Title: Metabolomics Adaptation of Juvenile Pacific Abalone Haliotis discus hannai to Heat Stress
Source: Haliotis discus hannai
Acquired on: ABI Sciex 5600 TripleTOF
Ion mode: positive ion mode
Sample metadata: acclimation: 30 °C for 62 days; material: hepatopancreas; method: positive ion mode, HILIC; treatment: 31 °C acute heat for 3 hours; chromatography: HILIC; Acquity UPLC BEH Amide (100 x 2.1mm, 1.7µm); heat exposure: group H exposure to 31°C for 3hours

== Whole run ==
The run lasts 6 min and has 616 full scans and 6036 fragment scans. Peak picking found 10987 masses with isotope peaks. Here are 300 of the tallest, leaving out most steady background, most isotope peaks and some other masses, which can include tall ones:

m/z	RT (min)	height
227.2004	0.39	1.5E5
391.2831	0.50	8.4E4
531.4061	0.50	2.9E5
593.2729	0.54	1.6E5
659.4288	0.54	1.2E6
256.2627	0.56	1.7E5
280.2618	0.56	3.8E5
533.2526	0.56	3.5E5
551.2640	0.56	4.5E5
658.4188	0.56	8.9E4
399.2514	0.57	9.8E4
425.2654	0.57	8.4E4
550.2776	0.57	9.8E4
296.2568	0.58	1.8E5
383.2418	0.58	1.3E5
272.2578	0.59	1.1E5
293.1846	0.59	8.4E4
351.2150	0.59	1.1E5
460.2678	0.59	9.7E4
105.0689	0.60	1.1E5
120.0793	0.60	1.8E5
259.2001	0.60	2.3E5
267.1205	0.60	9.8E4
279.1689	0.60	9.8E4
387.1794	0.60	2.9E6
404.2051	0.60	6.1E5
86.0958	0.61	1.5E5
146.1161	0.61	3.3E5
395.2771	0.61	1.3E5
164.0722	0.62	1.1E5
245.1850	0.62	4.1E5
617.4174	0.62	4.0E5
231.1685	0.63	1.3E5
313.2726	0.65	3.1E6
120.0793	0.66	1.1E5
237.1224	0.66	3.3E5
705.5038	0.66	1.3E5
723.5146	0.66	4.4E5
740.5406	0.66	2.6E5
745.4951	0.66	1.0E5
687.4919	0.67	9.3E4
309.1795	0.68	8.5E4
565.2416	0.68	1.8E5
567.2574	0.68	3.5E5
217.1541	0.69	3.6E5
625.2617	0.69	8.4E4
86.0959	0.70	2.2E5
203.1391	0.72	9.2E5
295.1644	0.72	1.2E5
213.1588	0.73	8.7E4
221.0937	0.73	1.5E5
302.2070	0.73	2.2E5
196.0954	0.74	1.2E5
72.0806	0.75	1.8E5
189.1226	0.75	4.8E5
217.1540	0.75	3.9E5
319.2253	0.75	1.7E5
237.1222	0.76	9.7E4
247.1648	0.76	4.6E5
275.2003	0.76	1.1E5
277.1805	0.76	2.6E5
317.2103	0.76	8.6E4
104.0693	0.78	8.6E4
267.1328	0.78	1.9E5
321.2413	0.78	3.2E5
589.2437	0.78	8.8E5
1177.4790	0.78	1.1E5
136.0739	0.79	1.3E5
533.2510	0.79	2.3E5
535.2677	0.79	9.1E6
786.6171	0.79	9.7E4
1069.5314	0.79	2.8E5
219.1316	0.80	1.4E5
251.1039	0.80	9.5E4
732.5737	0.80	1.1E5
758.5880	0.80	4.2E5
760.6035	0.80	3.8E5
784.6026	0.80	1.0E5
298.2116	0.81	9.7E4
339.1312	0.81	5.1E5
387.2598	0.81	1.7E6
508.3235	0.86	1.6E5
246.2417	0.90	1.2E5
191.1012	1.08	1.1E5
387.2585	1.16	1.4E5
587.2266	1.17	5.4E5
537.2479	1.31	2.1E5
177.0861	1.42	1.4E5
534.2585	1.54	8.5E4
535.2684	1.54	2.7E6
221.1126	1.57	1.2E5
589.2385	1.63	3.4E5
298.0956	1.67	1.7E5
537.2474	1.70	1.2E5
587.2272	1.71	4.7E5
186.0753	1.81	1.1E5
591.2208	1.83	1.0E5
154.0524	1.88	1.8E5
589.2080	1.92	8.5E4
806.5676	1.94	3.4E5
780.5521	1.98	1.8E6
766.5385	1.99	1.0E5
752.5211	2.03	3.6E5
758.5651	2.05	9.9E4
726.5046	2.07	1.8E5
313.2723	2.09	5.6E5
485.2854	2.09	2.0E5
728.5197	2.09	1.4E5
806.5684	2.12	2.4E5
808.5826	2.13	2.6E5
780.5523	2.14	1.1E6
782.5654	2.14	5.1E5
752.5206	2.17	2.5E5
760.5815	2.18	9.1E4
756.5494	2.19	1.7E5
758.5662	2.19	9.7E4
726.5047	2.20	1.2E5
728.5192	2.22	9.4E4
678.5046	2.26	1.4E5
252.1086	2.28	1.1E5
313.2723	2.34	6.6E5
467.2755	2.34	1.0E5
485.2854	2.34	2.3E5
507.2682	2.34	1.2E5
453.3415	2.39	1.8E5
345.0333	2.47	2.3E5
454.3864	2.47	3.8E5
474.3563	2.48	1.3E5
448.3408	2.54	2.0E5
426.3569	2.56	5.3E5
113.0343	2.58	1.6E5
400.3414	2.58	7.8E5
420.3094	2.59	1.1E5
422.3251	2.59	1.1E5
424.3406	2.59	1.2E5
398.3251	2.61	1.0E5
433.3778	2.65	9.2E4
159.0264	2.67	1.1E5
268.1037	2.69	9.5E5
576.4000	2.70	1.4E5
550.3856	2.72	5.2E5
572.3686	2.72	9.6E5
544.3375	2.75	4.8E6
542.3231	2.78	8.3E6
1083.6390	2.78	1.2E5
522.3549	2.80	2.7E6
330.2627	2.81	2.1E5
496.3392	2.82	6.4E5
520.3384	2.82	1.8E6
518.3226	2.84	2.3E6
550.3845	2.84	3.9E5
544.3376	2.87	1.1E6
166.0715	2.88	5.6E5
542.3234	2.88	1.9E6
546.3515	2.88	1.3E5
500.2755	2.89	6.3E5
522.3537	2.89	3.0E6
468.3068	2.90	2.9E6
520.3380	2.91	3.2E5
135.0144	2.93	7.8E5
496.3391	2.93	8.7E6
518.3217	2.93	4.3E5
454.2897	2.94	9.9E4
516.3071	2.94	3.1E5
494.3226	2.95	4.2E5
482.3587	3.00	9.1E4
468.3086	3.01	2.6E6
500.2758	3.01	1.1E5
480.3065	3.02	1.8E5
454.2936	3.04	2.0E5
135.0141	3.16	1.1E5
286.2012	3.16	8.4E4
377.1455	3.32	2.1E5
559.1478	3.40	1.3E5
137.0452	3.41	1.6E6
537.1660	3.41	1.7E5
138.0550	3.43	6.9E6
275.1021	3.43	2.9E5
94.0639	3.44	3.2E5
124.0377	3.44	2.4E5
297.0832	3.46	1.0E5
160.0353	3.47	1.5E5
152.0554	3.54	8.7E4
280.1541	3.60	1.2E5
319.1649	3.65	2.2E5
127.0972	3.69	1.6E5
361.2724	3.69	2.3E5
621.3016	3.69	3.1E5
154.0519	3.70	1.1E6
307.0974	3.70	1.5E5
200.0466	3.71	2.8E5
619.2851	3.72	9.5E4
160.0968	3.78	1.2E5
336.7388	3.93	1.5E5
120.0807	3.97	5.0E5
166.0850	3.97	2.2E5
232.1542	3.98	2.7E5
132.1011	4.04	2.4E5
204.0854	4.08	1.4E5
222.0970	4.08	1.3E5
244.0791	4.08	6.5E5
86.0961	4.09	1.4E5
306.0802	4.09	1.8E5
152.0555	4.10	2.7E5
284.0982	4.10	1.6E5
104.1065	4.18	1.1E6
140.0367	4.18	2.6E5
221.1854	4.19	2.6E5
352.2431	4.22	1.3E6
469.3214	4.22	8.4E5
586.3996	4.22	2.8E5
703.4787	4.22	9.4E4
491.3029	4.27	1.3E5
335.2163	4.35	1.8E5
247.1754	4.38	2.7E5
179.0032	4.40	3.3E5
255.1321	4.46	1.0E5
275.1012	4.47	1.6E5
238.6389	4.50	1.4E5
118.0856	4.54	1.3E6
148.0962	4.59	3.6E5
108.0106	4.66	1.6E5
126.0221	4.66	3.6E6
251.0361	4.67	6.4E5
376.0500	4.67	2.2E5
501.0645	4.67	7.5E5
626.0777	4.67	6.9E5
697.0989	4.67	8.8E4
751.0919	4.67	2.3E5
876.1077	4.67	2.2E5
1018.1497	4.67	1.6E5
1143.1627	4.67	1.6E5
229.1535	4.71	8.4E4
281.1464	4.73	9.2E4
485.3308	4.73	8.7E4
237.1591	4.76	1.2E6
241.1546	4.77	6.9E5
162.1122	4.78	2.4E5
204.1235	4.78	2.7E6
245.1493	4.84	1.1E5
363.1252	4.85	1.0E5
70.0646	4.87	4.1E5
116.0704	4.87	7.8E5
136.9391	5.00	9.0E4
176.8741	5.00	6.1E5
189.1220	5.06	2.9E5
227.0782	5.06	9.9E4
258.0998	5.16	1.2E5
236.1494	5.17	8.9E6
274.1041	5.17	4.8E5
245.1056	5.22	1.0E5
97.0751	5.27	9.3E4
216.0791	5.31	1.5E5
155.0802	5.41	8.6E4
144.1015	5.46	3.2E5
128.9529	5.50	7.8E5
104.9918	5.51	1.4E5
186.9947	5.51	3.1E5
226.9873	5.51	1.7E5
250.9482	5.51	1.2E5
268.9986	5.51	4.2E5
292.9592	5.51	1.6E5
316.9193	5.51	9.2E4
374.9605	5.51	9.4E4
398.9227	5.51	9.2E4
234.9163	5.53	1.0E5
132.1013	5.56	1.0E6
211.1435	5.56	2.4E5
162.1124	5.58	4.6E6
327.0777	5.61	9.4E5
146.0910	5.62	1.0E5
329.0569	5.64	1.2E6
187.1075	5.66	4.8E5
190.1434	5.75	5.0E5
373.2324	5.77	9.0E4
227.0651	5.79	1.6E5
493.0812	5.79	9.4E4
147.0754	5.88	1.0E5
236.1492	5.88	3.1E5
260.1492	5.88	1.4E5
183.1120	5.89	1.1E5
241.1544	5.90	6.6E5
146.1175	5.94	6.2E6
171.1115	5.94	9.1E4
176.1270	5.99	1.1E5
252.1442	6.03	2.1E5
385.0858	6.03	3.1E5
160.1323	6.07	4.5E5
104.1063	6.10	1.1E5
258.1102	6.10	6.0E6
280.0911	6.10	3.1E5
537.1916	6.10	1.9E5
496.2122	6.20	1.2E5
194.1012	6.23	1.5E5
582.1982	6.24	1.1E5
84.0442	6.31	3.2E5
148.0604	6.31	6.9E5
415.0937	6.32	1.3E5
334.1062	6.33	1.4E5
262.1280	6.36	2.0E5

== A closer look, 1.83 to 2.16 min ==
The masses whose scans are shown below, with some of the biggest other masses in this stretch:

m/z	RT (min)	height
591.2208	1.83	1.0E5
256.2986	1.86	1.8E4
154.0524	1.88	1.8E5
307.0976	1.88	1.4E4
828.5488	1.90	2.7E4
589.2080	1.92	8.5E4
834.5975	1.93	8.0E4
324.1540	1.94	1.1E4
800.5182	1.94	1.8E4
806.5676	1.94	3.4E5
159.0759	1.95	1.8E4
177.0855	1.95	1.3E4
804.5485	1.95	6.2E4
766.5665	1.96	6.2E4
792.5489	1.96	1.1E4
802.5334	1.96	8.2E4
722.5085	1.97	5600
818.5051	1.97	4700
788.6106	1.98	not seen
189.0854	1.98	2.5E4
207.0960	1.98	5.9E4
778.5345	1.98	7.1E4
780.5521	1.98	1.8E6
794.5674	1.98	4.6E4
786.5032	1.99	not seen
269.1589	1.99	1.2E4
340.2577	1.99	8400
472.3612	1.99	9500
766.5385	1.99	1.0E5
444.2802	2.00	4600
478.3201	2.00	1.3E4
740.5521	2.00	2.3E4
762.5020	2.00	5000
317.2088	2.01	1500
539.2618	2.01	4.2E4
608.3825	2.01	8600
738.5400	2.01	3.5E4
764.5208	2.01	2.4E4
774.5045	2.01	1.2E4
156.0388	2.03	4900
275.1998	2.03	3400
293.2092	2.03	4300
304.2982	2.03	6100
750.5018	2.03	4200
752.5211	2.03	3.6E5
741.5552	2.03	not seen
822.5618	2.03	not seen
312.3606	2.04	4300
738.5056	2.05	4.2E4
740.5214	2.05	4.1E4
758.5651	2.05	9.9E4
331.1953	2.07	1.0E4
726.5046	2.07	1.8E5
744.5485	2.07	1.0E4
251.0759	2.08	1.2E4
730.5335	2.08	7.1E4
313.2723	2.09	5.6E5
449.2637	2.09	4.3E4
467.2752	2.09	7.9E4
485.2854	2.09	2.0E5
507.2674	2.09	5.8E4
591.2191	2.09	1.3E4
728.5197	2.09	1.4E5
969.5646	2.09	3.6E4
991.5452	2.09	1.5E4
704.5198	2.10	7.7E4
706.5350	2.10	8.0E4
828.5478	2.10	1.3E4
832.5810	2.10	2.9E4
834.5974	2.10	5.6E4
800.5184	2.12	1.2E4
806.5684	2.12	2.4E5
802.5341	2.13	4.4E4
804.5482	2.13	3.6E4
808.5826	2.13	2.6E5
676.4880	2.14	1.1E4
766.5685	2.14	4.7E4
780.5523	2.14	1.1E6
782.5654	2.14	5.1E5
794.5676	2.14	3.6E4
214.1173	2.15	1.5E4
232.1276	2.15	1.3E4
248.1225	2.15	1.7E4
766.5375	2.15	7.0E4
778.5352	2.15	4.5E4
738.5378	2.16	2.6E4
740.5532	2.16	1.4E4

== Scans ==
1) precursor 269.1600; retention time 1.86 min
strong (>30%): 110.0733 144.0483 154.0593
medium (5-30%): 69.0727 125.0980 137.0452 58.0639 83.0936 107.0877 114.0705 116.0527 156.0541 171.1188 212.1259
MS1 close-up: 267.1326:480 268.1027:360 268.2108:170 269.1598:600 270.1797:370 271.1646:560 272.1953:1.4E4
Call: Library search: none. No formula scored well. Fragments with one fitting formula: 107.0877 C8H11+.

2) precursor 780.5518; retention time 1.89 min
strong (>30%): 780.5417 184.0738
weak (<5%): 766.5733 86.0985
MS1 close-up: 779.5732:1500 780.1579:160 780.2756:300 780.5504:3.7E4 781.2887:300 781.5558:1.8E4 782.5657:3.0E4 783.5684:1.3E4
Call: Likely formula C44H78NO8P ([M+H]+, ion C44H79NO8P+). Confidence 0.81.
Peak formulas, by exact mass: m/z 184.0738 C5H15NO4P+

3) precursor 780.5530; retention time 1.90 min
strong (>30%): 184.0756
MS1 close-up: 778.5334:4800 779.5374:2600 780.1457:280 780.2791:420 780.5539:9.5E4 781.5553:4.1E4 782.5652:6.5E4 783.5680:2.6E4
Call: Likely formula C44H78NO8P ([M+H]+, ion C44H79NO8P+). Confidence 0.90.

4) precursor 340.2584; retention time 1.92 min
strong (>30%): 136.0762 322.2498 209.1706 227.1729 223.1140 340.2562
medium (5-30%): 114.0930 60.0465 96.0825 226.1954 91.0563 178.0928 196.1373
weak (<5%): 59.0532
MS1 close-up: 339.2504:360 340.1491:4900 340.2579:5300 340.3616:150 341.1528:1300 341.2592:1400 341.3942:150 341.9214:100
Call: Best ion formula, uncertain: C18H34N3O3+. Confidence 0.61.
Ranked candidates for C18H33N3O3 [M+H]+: O=C1CCCCCNC(=O)CCCCCNC(=O)CCCCCN1 0.20 | not listed 0.80
Peak formulas, by exact mass: m/z 91.0563 C7H7+ | m/z 96.0825 C6H10N+ | m/z 114.0930 C6H12NO+ | m/z 136.0762 C8H10NO+ | m/z 322.2498 C18H32N3O2+ (H2O lost)

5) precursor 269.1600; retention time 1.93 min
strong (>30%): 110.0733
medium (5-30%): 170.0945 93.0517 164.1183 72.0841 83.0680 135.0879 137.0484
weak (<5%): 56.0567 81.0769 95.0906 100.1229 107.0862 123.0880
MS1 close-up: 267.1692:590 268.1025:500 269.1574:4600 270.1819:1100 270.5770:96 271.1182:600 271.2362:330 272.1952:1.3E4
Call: Best ion formula, uncertain: C12H21N4O3+. Confidence 0.59.
Peak formulas, by exact mass: m/z 164.1183 C9H14N3+ (C3H7NO3 lost) | m/z 170.0945 C7H12N3O2+ (C5H9NO lost)

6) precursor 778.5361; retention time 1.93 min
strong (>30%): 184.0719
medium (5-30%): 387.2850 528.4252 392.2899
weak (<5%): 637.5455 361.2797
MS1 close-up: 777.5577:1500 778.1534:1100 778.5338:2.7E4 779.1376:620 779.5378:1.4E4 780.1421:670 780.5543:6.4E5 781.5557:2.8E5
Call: The ion is C44H77NO8P+.

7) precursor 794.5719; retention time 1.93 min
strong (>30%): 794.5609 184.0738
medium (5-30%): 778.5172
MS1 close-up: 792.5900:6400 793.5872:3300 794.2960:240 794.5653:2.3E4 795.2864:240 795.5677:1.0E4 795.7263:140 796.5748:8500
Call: Likely formula C45H80NO8P ([M+H]+, ion C45H81NO8P+). Confidence 0.98.
Peak formulas, by exact mass: m/z 184.0738 C5H15NO4P+

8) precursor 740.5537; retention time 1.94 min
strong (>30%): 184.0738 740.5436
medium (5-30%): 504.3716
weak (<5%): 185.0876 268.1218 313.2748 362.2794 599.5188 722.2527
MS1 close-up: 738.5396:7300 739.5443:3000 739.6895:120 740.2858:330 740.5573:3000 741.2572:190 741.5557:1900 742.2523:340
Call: Lipid: PC O-34:4 (C42H78NO7P, [M+H]+).
Peak formulas, by exact mass: m/z 184.0738 C5H15NO4P+

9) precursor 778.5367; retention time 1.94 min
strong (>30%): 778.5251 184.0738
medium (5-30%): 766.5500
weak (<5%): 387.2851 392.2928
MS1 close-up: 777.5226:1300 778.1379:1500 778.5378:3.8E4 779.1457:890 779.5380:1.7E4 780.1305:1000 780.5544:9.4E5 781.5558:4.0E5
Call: Level 3: PC 36:6 | C44H76NO8P | [M+H]+.
Peak formulas, by exact mass: m/z 184.0738 C5H15NO4P+

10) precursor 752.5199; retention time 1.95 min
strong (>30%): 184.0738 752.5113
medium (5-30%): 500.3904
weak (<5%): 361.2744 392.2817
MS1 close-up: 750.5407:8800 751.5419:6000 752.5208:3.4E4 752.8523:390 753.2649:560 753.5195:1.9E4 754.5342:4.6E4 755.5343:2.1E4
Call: Level 3: PC 34:5 | C42H74NO8P | [M+H]+.
Peak formulas, by exact mass: m/z 184.0738 C5H15NO4P+ | m/z 361.2744 C23H37O3+ | m/z 500.3904 C28H55NO4P+

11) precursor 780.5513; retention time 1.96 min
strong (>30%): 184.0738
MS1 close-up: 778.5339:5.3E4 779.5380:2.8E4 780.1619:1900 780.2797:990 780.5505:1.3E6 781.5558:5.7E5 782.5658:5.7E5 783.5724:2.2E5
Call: Likely formula C44H78NO8P ([M+H]+, ion C44H79NO8P+). Confidence 0.91.
Peak formulas, by exact mass: m/z 184.0738 C5H15NO4P+

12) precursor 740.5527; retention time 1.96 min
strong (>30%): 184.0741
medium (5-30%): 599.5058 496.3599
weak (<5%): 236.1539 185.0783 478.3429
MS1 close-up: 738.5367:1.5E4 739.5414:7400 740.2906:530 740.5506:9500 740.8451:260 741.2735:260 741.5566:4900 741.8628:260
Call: ether phosphatidylcholine; PC O-34:4; C42H78NO7P; [M+H]+.
Peak formulas, by exact mass: m/z 184.0741 C5H15NO4P+ | m/z 496.3599 C28H51NO4P+

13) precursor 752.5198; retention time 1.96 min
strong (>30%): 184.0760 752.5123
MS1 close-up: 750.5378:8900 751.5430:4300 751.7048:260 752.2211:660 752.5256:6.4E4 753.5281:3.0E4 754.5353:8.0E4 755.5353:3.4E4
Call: Lipid: PC 34:5 (C42H74NO8P, [M+H]+). Sum composition; the individual chains are not resolved.

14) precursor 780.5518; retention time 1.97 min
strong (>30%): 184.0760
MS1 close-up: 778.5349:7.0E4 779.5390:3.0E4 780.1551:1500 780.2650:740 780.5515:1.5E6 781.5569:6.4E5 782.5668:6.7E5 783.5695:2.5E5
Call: Likely formula C44H78NO8P ([M+H]+, ion C44H79NO8P+). A better scan would help confirm this. Confidence 0.84.

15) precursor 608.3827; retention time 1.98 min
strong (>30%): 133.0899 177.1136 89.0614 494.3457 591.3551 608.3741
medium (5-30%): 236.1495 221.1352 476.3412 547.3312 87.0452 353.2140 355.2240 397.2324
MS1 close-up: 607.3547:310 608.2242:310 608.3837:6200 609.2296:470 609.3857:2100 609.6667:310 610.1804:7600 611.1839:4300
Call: Best ion formula, uncertain: C26H58NO14+. Confidence 0.75. Likely class: Organooxygen compounds.
Peak formulas, by exact mass: m/z 87.0452 C4H7O2+ | m/z 89.0614 C4H9O2+ | m/z 177.1136 C8H17O4+ | m/z 221.1352 C17H17+ | m/z 236.1495 C10H22NO5+

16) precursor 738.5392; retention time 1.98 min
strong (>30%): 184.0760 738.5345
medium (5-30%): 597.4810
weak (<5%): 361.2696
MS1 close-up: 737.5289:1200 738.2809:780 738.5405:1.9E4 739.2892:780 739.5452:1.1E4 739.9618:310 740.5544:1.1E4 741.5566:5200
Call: [M+H]+ of PC O-34:5, C42H76NO7P (rule-based lipid annotation).

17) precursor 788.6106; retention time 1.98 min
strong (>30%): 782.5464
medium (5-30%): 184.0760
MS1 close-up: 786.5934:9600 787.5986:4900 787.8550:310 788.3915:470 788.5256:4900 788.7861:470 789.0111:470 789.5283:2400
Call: Best ion formula, uncertain: C44H87NO8P+. Some main peaks are unassigned, so the spectrum may be mixed.

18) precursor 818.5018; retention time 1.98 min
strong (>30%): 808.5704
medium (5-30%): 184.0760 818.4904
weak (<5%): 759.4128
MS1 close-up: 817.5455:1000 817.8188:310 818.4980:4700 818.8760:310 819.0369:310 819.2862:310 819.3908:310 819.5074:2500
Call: Elutes with scan 2, and together they fit one molecule, C44H78NO8P, as [M+H]+ there and [M+K]+ here. So this ion is probably C44H78KNO8P+.

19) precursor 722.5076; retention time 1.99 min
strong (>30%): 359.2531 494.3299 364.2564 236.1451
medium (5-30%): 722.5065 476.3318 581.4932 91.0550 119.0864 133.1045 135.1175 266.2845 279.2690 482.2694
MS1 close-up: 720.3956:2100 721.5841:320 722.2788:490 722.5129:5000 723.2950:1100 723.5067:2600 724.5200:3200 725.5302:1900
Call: A weak lead: PE 36:4, C41H74NO8P, [M+H-H2O]+. Confidence 0.58.
Peak formulas, by exact mass: m/z 91.0550 C7H7+ | m/z 119.0864 C9H11+ | m/z 135.1175 C10H15+ | m/z 266.2845 C18H36N+ | m/z 279.2690 C19H35O+ | m/z 476.3318 C28H47NO3P+ | m/z 482.2694 C25H41NO6P+ | m/z 494.3299 C24H49NO7P+

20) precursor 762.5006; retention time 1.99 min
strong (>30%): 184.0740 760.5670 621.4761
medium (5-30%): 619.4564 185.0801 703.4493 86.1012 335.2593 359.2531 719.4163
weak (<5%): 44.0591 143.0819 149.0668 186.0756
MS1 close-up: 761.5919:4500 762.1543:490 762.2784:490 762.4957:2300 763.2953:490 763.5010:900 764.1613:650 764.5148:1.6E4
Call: The ion is best explained as C43H73NO8P+.
Peak formulas, by exact mass: m/z 184.0740 C5H15NO4P+ | m/z 335.2593 C21H35O3+

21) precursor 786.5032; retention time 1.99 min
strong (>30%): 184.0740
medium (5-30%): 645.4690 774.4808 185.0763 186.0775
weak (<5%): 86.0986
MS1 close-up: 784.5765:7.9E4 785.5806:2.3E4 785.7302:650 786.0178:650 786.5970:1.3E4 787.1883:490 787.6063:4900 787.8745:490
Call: Precursor ion composition C45H73NO8P+; no structure assigned.
Peak formulas, by exact mass: m/z 184.0740 C5H15NO4P+ | m/z 645.4690 C39H66O5P+ (C6H7NO3 lost)

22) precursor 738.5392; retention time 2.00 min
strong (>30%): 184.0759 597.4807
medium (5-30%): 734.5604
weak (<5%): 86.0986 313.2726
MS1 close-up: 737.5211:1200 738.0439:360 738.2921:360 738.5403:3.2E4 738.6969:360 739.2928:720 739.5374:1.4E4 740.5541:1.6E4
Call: Level 3: PC O-34:5 | C42H76NO7P | [M+H]+.

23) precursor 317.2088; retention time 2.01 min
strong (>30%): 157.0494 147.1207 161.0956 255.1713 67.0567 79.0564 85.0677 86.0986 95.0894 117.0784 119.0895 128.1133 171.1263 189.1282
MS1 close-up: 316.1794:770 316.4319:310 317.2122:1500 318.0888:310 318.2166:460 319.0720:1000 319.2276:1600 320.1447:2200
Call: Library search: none. No formula scored well. Fragments with one fitting formula: 86.0986 C5H12N+, 79.0564 C6H7+.

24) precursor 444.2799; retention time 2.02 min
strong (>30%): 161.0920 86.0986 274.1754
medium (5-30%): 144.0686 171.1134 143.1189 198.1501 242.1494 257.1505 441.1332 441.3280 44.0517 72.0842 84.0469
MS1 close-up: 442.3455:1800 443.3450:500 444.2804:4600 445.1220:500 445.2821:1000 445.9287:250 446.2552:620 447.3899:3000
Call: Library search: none. No formula scored well. Fragments with one fitting formula: 161.0920 C6H13N2O3+, 86.0986 C5H12N+.

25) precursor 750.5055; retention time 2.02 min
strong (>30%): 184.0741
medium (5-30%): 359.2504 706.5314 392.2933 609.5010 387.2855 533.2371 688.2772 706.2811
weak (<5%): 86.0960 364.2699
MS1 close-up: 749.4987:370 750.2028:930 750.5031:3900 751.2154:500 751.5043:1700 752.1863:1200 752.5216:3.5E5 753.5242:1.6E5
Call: The ion is C40H74NNaO8P+. Confidence 0.95. Likely class: Glycerophospholipids. This ion alone may not settle the call.

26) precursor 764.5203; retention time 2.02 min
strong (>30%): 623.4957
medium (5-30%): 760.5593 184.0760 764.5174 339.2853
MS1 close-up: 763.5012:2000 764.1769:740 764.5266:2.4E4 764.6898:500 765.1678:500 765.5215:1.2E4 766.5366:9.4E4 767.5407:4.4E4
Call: Best ion formula, uncertain: C41H76NNaO8P+. This ion alone may not settle the call. Confidence 0.80.

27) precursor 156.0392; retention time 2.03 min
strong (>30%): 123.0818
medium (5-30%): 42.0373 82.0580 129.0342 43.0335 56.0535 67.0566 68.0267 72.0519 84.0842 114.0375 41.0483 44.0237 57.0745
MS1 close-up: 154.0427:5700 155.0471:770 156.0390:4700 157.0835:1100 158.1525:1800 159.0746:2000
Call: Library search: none. No formula scored well.

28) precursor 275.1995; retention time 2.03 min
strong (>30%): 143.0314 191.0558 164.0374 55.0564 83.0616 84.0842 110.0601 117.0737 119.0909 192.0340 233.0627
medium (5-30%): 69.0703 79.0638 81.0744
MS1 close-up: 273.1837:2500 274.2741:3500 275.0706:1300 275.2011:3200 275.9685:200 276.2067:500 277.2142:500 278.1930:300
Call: Best ion formula, uncertain: C18H27O2+. The call may need more than this one scan. Some main peaks are unassigned, so the spectrum may be mixed.

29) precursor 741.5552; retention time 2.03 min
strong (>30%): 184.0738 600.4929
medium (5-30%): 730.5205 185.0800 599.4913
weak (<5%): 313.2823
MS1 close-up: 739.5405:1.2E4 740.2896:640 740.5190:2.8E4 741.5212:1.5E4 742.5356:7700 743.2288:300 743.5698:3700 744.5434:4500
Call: Probably PC O-34:4, C42H78NO7P, as [M+H]+. What was isolated is the M+1 isotope of that ion. Confidence 0.78.

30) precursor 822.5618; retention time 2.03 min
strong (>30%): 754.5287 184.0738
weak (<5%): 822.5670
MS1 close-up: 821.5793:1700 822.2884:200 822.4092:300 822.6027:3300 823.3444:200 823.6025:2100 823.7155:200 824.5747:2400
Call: Best ion formula, uncertain: C46H81NO9P+.

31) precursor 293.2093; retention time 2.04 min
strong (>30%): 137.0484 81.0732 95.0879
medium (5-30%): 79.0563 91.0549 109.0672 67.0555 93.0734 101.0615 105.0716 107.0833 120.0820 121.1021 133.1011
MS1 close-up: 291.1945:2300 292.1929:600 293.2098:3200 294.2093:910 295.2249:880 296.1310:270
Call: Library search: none. No formula scored well. Fragments with one fitting formula: 101.0615 C5H9O2+, 91.0549 C7H7+, 79.0563 C6H7+, 67.0555 C5H7+.

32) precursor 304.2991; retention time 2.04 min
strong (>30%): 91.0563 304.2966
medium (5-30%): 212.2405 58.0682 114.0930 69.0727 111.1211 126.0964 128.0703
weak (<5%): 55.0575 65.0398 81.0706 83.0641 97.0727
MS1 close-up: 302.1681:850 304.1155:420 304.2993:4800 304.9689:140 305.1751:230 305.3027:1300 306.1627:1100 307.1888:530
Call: The ion is C21H38N+. Confidence 0.99. Likely class: Benzene and substituted derivatives.
Peak formulas, by exact mass: m/z 91.0563 C7H7+ | m/z 212.2405 C14H30N+ (C7H8 lost)

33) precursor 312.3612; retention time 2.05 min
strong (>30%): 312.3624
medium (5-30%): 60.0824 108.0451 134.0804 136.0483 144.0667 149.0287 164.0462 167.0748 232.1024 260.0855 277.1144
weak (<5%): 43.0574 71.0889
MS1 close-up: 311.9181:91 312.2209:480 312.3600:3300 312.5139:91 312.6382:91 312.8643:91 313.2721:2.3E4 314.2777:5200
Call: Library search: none. No formula scored well. Fragments with one fitting formula: 60.0824 C3H10N+.

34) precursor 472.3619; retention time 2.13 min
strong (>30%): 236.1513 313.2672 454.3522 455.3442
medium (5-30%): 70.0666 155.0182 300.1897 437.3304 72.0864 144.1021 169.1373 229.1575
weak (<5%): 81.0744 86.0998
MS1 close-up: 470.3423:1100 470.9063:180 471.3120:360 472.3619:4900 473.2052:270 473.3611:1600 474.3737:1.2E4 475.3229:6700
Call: Fragments are those of a lyso-DGTS or lyso-DGTA betaine lipid. Mass fits LDGTS 16:1, C26H49NO6, as [M+H]+.
Peak formulas, by exact mass: m/z 70.0666 C4H8N+ | m/z 144.1021 C7H14NO2+ | m/z 236.1513 C10H22NO5+ | m/z 437.3304 C26H45O5+ (H2O + NH3 lost) | m/z 454.3522 C26H48NO5+ (H2O lost) | m/z 455.3442 C26H47O6+ (NH3 lost)

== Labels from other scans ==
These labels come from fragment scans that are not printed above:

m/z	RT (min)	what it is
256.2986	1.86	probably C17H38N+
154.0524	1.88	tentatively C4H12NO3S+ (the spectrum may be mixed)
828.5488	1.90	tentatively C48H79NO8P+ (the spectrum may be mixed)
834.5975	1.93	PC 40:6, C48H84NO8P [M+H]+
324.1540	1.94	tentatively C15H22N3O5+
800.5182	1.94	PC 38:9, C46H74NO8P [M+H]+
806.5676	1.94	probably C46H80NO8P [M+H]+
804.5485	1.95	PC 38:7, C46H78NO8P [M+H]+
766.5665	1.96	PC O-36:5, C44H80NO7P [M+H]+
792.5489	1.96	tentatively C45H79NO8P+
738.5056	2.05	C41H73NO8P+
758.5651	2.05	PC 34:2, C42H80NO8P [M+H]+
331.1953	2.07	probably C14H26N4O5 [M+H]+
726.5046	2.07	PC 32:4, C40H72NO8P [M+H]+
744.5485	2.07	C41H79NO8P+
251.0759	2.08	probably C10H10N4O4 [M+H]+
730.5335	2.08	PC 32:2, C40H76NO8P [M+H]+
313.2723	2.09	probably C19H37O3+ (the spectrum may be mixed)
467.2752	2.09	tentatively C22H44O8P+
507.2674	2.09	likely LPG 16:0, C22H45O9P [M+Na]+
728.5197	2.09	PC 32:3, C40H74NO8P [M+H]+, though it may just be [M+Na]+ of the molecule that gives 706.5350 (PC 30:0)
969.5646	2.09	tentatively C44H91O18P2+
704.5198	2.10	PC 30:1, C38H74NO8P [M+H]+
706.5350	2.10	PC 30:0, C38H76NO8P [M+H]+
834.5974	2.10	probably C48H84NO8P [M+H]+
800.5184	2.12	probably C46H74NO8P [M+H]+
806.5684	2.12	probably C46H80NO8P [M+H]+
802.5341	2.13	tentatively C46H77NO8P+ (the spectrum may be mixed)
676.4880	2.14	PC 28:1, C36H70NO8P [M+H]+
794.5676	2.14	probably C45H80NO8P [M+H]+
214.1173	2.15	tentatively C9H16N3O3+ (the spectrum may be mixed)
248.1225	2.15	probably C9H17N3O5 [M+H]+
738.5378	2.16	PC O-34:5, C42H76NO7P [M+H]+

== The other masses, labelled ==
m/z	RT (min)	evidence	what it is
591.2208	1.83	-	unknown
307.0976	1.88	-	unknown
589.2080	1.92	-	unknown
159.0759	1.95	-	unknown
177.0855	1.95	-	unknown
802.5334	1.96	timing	probably [M+Na]+ of the molecule that gives 780.5521 (C44H78NO8P)
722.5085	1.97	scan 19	tentatively PE 36:4, C41H74NO8P [M+H-H2O]+
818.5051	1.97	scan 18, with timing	probably [M+K]+ of the molecule that gives 780.5521 (C44H78NO8P)
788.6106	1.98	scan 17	tentatively C44H87NO8P+ (the spectrum may be mixed) (not in the survey scan, so doubtful)
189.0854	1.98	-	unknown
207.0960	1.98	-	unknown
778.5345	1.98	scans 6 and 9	PC 36:6, C44H76NO8P [M+H]+
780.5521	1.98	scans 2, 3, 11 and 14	probably C44H78NO8P [M+H]+
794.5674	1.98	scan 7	probably C45H80NO8P [M+H]+
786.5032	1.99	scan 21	C45H73NO8P+ (not in the survey scan, so doubtful)
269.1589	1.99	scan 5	tentatively C12H21N4O3+
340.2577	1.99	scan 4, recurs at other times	tentatively C18H34N3O3+ (perhaps background, or a peak's tail)
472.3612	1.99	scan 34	LDGTS 16:1, C26H49NO6 [M+H]+
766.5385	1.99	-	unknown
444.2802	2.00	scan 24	unknown
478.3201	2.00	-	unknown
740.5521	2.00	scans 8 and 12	PC O-34:4, C42H78NO7P [M+H]+
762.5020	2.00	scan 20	C43H73NO8P+
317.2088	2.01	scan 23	unknown
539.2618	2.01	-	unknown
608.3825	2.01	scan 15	tentatively C26H58NO14+
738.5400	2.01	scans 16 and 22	PC O-34:5, C42H76NO7P [M+H]+
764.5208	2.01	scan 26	tentatively C41H76NNaO8P+
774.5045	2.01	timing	probably [M+Na]+ of the molecule that gives 752.5211 (PC 34:5)
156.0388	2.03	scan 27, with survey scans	probably an isotope peak of 154.0421
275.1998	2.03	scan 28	tentatively C18H27O2+ (the spectrum may be mixed)
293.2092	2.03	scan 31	unknown
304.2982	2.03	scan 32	C21H38N+
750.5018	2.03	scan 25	probably C40H74NNaO8P+
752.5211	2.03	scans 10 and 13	PC 34:5, C42H74NO8P [M+H]+
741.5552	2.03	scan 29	perhaps an isotope peak of C42H79NO7P+ (not in the survey scan, so doubtful)
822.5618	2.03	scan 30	tentatively C46H81NO9P+ (not in the survey scan, so doubtful)
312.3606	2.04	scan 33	unknown
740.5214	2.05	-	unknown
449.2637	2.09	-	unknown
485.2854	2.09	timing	probably [M+H]+ of the molecule that gives 507.2674 (likely LPG 16:0)
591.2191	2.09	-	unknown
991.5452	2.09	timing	probably [2M+Na]+ of the molecule that gives 507.2674 (likely LPG 16:0)
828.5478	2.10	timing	probably [M+Na]+ of the molecule that gives 806.5684 (C46H80NO8P)
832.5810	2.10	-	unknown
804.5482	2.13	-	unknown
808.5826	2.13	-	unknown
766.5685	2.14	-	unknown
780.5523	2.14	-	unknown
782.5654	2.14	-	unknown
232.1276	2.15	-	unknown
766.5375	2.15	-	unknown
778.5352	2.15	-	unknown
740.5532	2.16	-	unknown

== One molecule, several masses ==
- At 1.98 min, 3 masses probably come from one molecule, C44H78NO8P: 780.5521 [M+H]+, 802.5334 [M+Na]+ and 818.5051 [M+K]+.
- At 2.03 min, 2 masses probably come from one molecule, PC 34:5 (C42H74NO8P): 752.5211 [M+H]+ and 774.5045 [M+Na]+.
- At 2.09 min, 3 masses probably come from one molecule, likely LPG 16:0 (C22H45O9P): 507.2674 [M+Na]+, 485.2854 [M+H]+ and 991.5452 [2M+Na]+.
- At 2.12 min, 2 masses probably come from one molecule, C46H80NO8P: 806.5684 [M+H]+ and 828.5478 [M+Na]+.